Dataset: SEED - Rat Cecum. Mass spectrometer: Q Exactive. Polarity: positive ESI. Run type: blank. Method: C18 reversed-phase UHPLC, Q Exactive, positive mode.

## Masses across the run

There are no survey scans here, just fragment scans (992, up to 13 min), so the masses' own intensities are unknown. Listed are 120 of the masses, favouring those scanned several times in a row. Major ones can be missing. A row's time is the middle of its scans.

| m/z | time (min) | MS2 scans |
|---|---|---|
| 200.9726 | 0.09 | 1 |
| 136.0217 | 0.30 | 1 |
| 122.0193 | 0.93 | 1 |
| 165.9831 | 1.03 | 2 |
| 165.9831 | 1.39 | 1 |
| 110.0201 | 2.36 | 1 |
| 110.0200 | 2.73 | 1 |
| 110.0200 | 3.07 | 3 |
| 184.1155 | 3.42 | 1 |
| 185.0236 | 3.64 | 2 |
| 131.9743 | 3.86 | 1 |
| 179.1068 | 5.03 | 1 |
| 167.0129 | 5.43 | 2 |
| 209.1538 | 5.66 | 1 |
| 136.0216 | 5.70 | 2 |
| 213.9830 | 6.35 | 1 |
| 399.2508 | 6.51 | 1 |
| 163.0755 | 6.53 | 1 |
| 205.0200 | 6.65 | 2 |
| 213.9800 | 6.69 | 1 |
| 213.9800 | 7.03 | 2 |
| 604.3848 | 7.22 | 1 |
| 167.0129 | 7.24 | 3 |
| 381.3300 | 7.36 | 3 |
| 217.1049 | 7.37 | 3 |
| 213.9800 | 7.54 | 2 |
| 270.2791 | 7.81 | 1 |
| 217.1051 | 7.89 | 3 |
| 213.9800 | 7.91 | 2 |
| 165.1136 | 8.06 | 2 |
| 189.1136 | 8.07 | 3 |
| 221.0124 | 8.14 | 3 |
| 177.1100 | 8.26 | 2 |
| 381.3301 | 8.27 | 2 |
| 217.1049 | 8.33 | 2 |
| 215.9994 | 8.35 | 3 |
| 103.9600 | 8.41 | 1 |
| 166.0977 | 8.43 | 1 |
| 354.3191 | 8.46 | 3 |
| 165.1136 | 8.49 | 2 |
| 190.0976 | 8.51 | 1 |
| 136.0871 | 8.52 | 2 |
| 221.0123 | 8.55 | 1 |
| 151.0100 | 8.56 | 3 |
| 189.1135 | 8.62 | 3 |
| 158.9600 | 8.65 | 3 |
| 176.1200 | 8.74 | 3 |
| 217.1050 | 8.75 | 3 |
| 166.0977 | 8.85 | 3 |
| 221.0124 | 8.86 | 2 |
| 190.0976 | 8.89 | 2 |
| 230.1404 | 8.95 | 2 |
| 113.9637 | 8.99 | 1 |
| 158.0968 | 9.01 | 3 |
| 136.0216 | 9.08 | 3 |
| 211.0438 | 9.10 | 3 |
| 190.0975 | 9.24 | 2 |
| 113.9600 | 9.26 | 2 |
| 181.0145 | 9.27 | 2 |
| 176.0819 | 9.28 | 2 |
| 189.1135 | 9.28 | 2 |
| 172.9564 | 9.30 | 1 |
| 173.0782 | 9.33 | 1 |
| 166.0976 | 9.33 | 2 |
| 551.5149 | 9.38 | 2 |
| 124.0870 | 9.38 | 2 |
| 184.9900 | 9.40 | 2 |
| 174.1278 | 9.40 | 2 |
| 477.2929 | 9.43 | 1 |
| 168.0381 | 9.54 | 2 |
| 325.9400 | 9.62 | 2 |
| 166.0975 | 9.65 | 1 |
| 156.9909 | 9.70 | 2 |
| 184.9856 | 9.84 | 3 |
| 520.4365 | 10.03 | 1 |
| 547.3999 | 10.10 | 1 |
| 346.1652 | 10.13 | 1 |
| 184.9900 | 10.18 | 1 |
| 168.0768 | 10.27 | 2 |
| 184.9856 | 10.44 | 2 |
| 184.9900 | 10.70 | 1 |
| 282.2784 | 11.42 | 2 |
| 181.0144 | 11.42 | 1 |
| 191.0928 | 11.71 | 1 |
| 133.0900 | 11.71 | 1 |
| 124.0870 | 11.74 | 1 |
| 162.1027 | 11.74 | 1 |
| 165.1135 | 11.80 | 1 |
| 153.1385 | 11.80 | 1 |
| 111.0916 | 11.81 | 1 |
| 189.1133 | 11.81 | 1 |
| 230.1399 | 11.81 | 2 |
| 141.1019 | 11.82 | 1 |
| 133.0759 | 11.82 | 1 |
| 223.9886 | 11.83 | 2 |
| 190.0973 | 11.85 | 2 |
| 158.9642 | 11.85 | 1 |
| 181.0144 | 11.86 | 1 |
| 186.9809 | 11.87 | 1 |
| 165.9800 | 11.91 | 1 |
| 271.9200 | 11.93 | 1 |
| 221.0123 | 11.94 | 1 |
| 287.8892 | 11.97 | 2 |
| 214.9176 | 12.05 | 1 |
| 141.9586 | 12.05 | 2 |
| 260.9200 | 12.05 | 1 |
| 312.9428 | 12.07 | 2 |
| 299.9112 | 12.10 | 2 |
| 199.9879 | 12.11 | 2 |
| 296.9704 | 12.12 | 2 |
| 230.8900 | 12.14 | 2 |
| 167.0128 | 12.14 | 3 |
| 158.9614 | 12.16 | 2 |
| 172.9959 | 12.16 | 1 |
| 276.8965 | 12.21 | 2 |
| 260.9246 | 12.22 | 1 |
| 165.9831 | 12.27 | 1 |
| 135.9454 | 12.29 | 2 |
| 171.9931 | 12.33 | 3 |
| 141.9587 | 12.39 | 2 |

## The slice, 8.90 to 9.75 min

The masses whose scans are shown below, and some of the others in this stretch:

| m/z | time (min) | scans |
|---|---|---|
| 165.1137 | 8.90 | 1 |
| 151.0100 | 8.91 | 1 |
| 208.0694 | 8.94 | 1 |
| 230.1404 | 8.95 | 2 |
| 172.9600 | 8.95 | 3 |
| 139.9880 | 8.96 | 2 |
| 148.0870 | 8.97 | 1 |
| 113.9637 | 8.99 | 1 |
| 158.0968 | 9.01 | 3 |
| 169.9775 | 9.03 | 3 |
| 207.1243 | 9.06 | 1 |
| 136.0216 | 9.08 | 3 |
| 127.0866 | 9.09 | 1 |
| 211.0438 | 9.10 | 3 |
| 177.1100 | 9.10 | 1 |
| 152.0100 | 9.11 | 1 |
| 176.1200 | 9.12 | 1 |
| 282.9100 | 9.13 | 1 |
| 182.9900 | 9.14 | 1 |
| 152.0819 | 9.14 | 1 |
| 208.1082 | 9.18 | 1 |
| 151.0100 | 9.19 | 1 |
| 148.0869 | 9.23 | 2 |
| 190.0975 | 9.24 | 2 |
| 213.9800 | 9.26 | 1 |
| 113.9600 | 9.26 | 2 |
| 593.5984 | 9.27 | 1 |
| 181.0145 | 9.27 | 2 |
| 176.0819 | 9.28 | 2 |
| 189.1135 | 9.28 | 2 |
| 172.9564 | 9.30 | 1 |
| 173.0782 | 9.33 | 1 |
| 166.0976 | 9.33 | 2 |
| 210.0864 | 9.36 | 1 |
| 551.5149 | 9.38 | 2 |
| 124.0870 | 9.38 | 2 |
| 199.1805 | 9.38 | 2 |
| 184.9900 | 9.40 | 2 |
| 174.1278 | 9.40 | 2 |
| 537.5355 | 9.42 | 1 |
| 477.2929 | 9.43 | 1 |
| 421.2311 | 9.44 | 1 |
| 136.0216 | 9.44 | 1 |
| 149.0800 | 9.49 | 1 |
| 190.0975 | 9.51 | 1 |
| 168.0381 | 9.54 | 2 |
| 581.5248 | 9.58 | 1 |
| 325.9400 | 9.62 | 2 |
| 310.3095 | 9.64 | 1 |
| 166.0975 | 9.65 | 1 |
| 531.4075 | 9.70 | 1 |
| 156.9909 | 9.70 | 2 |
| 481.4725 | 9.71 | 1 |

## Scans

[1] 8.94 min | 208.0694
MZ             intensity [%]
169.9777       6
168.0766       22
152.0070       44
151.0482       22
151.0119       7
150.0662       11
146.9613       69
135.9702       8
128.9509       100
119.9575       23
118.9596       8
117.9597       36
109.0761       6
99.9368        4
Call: Mass differences fit C4H8 to 152.0070. No confident formula. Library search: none.

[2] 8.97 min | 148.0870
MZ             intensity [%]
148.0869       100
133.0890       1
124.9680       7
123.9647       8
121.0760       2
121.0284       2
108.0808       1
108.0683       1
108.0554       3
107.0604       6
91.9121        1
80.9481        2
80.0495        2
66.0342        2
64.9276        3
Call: Best ion formula, uncertain: C8H10N3+.

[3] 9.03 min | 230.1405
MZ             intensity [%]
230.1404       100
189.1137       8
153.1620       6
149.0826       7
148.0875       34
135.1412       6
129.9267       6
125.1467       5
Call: C12H16N5+; most likely C12H15N5 as [M+H]+. No structure assigned. A better scan would help confirm this.
Peak assignments:
- m/z 230.1404 C12H16N5+ (precursor)
- m/z 189.1137 C10H13N4+ loss of C2H3N
- m/z 149.0826 C7H9N4+ loss of C5H7N
- m/z 148.0875 C8H10N3+ loss of C4H6N2

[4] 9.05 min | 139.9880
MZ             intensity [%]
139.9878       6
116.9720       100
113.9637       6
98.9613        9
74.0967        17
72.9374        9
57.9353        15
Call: Probably not a sample metabolite as such: nickel adduct ion, NiC4H6N2+.

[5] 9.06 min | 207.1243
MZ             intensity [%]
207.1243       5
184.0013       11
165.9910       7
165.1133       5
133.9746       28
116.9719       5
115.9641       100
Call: Best ion formula, uncertain: C10H15N4O+. Another ion of the same compound would help confirm this. Some main peaks are unassigned, so the spectrum may be mixed.

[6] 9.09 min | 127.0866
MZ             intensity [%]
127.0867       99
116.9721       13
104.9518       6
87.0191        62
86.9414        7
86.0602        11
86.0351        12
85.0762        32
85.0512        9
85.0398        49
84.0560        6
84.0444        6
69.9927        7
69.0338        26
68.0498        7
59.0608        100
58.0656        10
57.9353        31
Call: C6H11N2O+; most likely C6H10N2O as [M+H]+. No structure assigned.
Peak assignments:
- m/z 127.0867 C6H11N2O+ (precursor)
- m/z 86.0602 C4H8NO+ loss of C2H3N
- m/z 85.0762 C4H9N2+ loss of C2H2O
- m/z 85.0398 C3H5N2O+ loss of C3H6
- m/z 84.0444 C4H6NO+ loss of C2H5N
- m/z 69.0338 C4H5O+ loss of C2H6N2
- m/z 68.0498 C4H6N+ loss of C2H5NO
- m/z 59.0608 C2H7N2+ loss of C4H4O
- m/z 58.0656 C3H8N+ loss of C3H3NO
Chance of each structure for C6H10N2O [M+H]+:
- 2,4-dimethyl-4,5-dihydro-1H-pyrimidin-6-one, CC1=NC(C)CC(=O)N1, p=0.32
- something else, p=0.68

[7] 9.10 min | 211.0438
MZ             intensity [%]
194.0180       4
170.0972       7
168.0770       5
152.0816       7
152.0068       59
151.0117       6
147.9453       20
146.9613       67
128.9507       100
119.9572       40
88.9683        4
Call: Likely inorganic or metal-containing ion.

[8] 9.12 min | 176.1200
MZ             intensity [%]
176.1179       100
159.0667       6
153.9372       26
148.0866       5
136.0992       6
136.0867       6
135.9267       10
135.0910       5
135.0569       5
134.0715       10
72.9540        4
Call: No confident formula. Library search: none.

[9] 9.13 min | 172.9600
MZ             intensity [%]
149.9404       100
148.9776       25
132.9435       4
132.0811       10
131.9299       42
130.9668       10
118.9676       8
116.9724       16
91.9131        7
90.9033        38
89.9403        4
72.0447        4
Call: Likely inorganic or metal-containing ion.

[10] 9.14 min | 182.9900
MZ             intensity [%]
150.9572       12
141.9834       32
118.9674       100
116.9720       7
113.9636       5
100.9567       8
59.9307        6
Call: Likely inorganic or metal-containing ion.

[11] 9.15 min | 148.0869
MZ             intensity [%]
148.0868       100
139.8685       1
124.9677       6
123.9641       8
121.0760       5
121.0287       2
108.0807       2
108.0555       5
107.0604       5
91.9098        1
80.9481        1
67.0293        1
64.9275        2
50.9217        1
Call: The ion is C8H10N3+.

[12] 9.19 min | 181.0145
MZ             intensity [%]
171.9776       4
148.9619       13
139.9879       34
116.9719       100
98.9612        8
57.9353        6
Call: Likely inorganic or metal-containing ion.

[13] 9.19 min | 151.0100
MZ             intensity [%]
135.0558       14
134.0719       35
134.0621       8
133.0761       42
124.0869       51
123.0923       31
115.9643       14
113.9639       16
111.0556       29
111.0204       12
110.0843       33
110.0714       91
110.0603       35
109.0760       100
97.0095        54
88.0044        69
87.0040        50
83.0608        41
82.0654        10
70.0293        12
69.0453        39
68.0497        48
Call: No confident formula. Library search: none.

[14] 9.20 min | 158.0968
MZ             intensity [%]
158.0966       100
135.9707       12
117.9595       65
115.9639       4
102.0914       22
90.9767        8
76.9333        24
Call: Likely inorganic or metal-containing ion.

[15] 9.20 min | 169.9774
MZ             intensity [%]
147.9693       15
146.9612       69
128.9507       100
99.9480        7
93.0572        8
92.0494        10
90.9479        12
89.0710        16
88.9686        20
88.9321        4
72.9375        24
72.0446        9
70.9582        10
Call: Likely inorganic or metal-containing ion.

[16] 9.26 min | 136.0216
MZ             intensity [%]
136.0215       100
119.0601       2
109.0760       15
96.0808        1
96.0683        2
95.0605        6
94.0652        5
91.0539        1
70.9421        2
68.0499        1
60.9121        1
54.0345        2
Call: Best ion formula, uncertain: C7H6NS+.

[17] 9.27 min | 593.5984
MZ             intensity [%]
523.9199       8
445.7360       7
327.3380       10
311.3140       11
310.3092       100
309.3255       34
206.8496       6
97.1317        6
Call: [M+H]+ of C38H76N2O2; probably CCCCCCCCCCCCCCCCCC(=O)NCCNC(=O)CCCCCCCCCCCCCCCCC or a near isomer. Likely class: Fatty Acyls.
Peak assignments:
- m/z 327.3380 C20H43N2O+
- m/z 310.3092 C20H40NO+
- m/z 309.3255 C20H41N2+

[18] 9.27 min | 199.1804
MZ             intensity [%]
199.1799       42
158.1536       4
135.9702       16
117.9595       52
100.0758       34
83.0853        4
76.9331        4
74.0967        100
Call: C11H23N2O+; most likely C11H22N2O as [M+H]+. No structure assigned. Likely class: Organic carbonic acids and derivatives.
Peak assignments:
- m/z 199.1799 C11H23N2O+ (precursor)
- m/z 158.1536 C9H20NO+ loss of C2H3N
- m/z 100.0758 C5H10NO+ loss of C6H13N
- m/z 83.0853 C6H11+ loss of C5H12N2O
- m/z 74.0967 C4H12N+ loss of C7H11NO
Chance of each structure for C11H22N2O [M+H]+:
- 3-cyclohexyl-1,1-diethylurea, CCN(CC)C(=O)NC1CCCCC1, p=0.49
- something else, p=0.51

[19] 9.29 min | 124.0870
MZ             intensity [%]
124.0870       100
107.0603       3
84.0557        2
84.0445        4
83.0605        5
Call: The ion is C6H10N3+.
Peak assignments:
- m/z 124.0870 C6H10N3+ (precursor)
- m/z 107.0603 C6H7N2+ loss of NH3
- m/z 84.0557 C3H6N3+ loss of C3H4
- m/z 83.0605 C4H7N2+ loss of C2H3N

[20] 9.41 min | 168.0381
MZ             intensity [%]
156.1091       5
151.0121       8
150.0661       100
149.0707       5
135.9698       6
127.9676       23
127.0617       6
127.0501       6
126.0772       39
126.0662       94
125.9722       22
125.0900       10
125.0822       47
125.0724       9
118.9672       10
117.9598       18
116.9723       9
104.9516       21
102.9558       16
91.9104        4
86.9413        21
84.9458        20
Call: Likely inorganic or metal-containing ion. A better scan would help confirm this.

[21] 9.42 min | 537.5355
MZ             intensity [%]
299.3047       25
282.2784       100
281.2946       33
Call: [M+H]+ of C34H68N2O2; probably N-[2-(hexadecanoylamino)ethyl]hexadecanamide, CCCCCCCCCCCCCCCC(=O)NCCNC(=O)CCCCCCCCCCCCCCC or a near isomer. Likely class: Fatty Acyls.
Peak assignments:
- m/z 299.3047 C18H39N2O+
- m/z 282.2784 C18H36NO+
- m/z 281.2946 C18H37N2+

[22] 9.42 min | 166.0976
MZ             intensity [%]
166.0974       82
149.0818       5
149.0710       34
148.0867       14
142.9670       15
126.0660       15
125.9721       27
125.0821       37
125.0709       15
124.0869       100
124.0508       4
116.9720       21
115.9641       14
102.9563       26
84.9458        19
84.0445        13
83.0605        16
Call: C8H12N3O+; most likely C8H11N3O as [M+H]+. No structure assigned.
Peak assignments:
- m/z 166.0974 C8H12N3O+ (precursor)
- m/z 149.0710 C8H9N2O+ loss of NH3
- m/z 148.0867 C8H10N3+ loss of H2O
- m/z 126.0660 C5H8N3O+ loss of C3H4
- m/z 125.0709 C6H9N2O+ loss of C2H3N
- m/z 124.0869 C6H10N3+ loss of C2H2O
- m/z 124.0508 C5H6N3O+ loss of C3H6
- m/z 84.0445 C4H6NO+ loss of C4H6N2
- m/z 83.0605 C4H7N2+ loss of C4H5NO

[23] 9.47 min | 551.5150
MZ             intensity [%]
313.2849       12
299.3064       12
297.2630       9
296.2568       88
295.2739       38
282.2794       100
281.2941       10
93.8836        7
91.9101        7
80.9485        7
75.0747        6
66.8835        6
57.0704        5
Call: Best ion formula, uncertain: C34H67N2O3+.
Peak assignments:
- m/z 313.2849 C18H37N2O2+
- m/z 299.3064 C18H39N2O+
- m/z 295.2739 C18H35N2O+
- m/z 282.2794 C18H36NO+
- m/z 281.2941 C18H37N2+
- m/z 57.0704 C4H9+

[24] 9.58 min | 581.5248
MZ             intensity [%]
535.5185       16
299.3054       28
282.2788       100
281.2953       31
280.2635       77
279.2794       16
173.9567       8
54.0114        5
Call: Best ion formula, uncertain: C35H69N2O4+.
Peak assignments:
- m/z 535.5185 C34H67N2O2+ loss of CH2O2
- m/z 299.3054 C18H39N2O+
- m/z 282.2788 C18H36NO+
- m/z 281.2953 C18H37N2+
- m/z 280.2635 C18H34NO+
- m/z 279.2794 C18H35N2+

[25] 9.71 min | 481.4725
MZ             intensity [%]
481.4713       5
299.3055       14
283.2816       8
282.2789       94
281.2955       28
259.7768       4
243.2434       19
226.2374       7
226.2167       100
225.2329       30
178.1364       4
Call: C30H61N2O2+; most likely C30H60N2O2 as [M+H]+. No structure assigned.
Peak assignments:
- m/z 481.4713 C30H61N2O2+ (precursor)
- m/z 299.3055 C18H39N2O+ loss of C12H22O
- m/z 282.2789 C18H36NO+ loss of C12H25NO
- m/z 281.2955 C18H37N2+
- m/z 243.2434 C14H31N2O+
- m/z 226.2167 C14H28NO+
- m/z 225.2329 C14H29N2+
Chance of each structure for C30H60N2O2 [M+H]+:
- CCCCCCCCCCCCCCCC(=O)NCCNC(=O)CCCCCCCCCCC (in silico), p=0.18
- something else, p=0.82

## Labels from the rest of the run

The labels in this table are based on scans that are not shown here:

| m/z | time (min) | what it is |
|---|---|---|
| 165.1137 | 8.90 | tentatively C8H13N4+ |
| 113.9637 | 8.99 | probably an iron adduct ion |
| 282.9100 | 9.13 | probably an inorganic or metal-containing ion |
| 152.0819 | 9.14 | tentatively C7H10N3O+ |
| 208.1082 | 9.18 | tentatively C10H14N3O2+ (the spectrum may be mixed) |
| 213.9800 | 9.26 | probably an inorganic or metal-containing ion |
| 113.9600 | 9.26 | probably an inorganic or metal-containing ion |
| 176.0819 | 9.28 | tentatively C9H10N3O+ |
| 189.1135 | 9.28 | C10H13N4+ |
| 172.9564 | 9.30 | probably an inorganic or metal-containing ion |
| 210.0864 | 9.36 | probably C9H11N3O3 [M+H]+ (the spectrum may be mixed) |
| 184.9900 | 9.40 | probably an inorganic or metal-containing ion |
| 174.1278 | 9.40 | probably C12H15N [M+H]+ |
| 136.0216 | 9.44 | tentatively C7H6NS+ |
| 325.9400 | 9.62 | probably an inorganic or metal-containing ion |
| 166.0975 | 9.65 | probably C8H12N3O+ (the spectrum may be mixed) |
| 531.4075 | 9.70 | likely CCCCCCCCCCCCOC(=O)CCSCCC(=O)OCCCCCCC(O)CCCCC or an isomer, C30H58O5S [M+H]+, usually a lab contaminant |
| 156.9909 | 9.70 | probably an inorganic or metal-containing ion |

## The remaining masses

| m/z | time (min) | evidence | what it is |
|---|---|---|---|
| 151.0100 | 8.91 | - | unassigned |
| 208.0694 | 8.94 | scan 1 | unassigned |
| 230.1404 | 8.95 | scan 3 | probably C12H15N5 [M+H]+ |
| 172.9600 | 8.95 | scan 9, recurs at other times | probably an inorganic or metal-containing ion (perhaps background, or a peak's tail) |
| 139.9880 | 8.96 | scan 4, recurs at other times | probably a nickel adduct ion (perhaps background, or a peak's tail) |
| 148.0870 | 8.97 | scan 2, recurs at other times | tentatively C8H10N3+ (perhaps background, or a peak's tail) |
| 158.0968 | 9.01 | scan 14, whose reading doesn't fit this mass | unassigned |
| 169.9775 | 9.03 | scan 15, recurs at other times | probably an inorganic or metal-containing ion (perhaps background, or a peak's tail) |
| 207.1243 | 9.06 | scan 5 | tentatively C10H15N4O+ (the spectrum may be mixed) |
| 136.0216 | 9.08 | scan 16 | tentatively C7H6NS+ |
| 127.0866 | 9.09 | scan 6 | probably C6H10N2O [M+H]+ |
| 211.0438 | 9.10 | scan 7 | probably an inorganic or metal-containing ion |
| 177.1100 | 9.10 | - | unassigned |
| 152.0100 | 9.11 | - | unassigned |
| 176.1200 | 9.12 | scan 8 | unassigned |
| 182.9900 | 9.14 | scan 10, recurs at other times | probably an inorganic or metal-containing ion (perhaps background, or a peak's tail) |
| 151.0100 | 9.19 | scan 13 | unassigned |
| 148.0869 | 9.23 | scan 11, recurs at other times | probably C8H10N3+ (perhaps background, or a peak's tail) |
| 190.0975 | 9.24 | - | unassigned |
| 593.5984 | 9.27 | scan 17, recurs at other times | likely CCCCCCCCCCCCCCCCCC(=O)NCCNC(=O)CCCCCCCCCCCCCCCCC or an isomer, C38H76N2O2 [M+H]+, usually a lab contaminant (perhaps background, or a peak's tail) |
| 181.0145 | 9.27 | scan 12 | probably an inorganic or metal-containing ion |
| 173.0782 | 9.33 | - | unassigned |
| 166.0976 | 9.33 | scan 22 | probably C8H11N3O [M+H]+ |
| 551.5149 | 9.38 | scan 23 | tentatively C34H67N2O3+ |
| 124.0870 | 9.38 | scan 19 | C6H10N3+ |
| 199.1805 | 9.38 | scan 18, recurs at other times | probably C11H22N2O [M+H]+ (perhaps background, or a peak's tail) |
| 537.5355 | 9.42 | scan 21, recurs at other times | likely N-[2-(hexadecanoylamino)ethyl]hexadecanamide or an isomer, C34H68N2O2 [M+H]+, usually a lab contaminant (perhaps background, or a peak's tail) |
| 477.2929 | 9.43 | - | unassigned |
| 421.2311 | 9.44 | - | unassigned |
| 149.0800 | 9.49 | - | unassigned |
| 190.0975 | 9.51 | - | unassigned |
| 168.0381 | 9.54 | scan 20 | probably an inorganic or metal-containing ion |
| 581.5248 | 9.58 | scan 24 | tentatively C35H69N2O4+ |
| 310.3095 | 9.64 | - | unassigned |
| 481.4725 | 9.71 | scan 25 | probably C30H60N2O2 [M+H]+ |